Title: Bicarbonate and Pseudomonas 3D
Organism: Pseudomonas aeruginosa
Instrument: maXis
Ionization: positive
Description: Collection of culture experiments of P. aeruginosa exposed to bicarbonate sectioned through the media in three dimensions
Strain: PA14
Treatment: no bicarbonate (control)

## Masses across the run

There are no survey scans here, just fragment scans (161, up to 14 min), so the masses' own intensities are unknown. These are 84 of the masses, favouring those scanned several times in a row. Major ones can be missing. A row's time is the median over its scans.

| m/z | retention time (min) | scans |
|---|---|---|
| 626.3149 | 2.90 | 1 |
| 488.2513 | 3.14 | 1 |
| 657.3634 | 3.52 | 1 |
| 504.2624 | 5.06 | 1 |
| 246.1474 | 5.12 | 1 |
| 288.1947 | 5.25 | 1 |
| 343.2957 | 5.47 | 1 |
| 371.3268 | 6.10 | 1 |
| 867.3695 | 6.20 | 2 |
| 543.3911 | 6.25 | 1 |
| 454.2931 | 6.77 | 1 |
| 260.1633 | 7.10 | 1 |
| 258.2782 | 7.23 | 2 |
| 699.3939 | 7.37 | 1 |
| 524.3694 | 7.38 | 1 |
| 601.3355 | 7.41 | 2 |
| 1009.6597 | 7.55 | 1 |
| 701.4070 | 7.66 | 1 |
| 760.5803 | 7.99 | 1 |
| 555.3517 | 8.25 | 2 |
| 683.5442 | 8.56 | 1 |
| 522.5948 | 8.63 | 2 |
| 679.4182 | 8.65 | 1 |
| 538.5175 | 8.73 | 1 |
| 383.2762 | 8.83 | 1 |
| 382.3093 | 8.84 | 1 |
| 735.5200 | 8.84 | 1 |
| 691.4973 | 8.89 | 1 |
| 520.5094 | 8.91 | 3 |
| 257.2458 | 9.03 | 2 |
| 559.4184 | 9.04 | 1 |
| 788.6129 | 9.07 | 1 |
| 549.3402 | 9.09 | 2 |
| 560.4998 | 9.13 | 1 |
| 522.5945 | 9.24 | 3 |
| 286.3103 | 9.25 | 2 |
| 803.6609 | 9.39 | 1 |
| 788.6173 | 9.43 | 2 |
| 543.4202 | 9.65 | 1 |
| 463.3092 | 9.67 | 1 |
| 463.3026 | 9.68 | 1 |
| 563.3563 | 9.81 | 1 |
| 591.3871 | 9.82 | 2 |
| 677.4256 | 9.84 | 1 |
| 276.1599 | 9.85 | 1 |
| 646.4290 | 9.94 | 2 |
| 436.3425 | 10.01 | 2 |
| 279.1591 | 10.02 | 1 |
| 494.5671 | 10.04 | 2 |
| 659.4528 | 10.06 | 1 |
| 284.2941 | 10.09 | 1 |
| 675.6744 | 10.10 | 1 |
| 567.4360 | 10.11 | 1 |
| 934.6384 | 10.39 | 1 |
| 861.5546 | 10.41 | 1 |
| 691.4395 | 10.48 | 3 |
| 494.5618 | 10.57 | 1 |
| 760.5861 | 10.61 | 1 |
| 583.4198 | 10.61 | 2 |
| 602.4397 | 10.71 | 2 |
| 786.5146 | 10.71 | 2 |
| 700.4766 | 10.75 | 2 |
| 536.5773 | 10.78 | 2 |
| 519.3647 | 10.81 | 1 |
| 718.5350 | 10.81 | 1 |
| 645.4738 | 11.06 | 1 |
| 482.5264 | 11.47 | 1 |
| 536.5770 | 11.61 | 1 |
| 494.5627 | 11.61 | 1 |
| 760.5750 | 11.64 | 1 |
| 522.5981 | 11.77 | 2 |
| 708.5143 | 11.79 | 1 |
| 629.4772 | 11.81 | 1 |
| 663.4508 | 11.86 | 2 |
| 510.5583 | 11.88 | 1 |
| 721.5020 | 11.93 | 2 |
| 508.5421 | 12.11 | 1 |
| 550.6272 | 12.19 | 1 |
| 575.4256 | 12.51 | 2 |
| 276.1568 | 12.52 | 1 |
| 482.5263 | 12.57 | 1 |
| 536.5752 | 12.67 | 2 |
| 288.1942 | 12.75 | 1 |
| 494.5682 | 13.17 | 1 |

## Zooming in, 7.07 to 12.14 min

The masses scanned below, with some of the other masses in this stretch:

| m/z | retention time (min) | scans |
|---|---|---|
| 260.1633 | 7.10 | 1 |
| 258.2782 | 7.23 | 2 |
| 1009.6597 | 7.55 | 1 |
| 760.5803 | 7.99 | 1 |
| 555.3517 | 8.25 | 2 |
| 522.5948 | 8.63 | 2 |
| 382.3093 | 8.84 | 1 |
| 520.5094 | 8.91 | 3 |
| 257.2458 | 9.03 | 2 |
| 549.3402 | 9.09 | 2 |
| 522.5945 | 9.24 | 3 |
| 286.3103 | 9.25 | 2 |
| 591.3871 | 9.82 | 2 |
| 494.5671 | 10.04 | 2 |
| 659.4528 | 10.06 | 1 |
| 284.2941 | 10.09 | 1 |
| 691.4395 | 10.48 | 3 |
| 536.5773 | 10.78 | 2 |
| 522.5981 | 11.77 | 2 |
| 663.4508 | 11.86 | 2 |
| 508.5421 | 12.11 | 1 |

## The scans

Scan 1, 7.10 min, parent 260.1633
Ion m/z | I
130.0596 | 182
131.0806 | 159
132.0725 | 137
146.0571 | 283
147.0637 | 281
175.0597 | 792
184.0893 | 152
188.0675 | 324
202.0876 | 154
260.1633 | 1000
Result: Ion formula probably C16H22NO2+. Some main peaks are unassigned, so the spectrum may be mixed.

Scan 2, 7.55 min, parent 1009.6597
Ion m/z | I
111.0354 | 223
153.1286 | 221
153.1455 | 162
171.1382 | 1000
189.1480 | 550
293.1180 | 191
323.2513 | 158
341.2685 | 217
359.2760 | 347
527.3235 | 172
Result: Ion formula probably C52H97O18+. Another ion of the same compound would help confirm this.

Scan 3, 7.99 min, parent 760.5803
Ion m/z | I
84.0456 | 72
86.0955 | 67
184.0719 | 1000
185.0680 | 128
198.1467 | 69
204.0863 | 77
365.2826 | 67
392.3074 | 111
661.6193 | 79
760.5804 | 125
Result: Likely the lipid PC 34:1 (C42H82NO8P, [M+H]+). Confidence 0.74.
Assigned peaks: 86.0955: C5H12N+; 184.0719: C5H15NO4P+; 185.0680: C8H11NO4+•; 204.0863: C8H14NO5+; 760.5804: C42H83NO8P+ precursor

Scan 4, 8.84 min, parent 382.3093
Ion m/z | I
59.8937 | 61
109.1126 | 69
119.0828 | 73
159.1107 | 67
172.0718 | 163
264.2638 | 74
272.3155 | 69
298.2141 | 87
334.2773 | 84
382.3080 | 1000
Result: Ion formula probably C26H40NO+. A better scan would help confirm this.

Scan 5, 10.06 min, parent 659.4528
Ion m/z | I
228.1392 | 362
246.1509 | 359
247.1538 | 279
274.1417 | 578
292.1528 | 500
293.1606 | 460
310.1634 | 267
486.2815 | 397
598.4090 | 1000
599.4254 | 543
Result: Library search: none. Formula: undetermined.

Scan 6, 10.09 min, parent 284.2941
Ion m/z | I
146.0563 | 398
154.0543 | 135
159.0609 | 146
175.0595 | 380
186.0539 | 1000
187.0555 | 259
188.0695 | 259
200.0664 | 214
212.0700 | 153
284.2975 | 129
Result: Ion formula probably C18H38NO+. Some main peaks are unassigned, so the spectrum may be mixed.

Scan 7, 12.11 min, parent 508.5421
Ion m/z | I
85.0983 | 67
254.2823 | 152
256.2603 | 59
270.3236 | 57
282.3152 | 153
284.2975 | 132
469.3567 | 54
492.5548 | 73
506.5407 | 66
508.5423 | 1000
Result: Ion formula probably C34H70NO+. A better scan would help confirm this.

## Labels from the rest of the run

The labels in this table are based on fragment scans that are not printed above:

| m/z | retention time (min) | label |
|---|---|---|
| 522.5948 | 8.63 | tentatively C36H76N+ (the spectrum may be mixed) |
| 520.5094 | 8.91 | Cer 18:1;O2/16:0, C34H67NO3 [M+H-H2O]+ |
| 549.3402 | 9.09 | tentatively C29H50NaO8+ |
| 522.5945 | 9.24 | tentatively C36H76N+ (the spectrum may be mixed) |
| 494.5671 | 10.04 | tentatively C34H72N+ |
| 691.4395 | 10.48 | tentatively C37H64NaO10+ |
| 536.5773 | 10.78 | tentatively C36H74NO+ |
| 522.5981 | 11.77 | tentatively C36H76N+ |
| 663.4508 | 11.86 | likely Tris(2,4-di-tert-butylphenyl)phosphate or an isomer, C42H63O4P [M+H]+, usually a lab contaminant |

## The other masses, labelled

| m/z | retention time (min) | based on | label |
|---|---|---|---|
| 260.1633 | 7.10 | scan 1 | tentatively C16H22NO2+ (the spectrum may be mixed) |
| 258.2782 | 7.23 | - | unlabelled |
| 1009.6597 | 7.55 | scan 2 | tentatively C52H97O18+ |
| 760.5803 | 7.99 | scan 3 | likely PC 34:1, C42H82NO8P [M+H]+ |
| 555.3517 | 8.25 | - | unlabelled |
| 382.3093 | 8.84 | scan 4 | tentatively C26H40NO+ |
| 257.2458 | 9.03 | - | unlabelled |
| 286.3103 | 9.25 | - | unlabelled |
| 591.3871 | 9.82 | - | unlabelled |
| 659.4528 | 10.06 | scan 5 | unlabelled |
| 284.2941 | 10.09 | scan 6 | tentatively C18H38NO+ (the spectrum may be mixed) |
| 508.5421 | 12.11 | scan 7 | tentatively C34H70NO+ |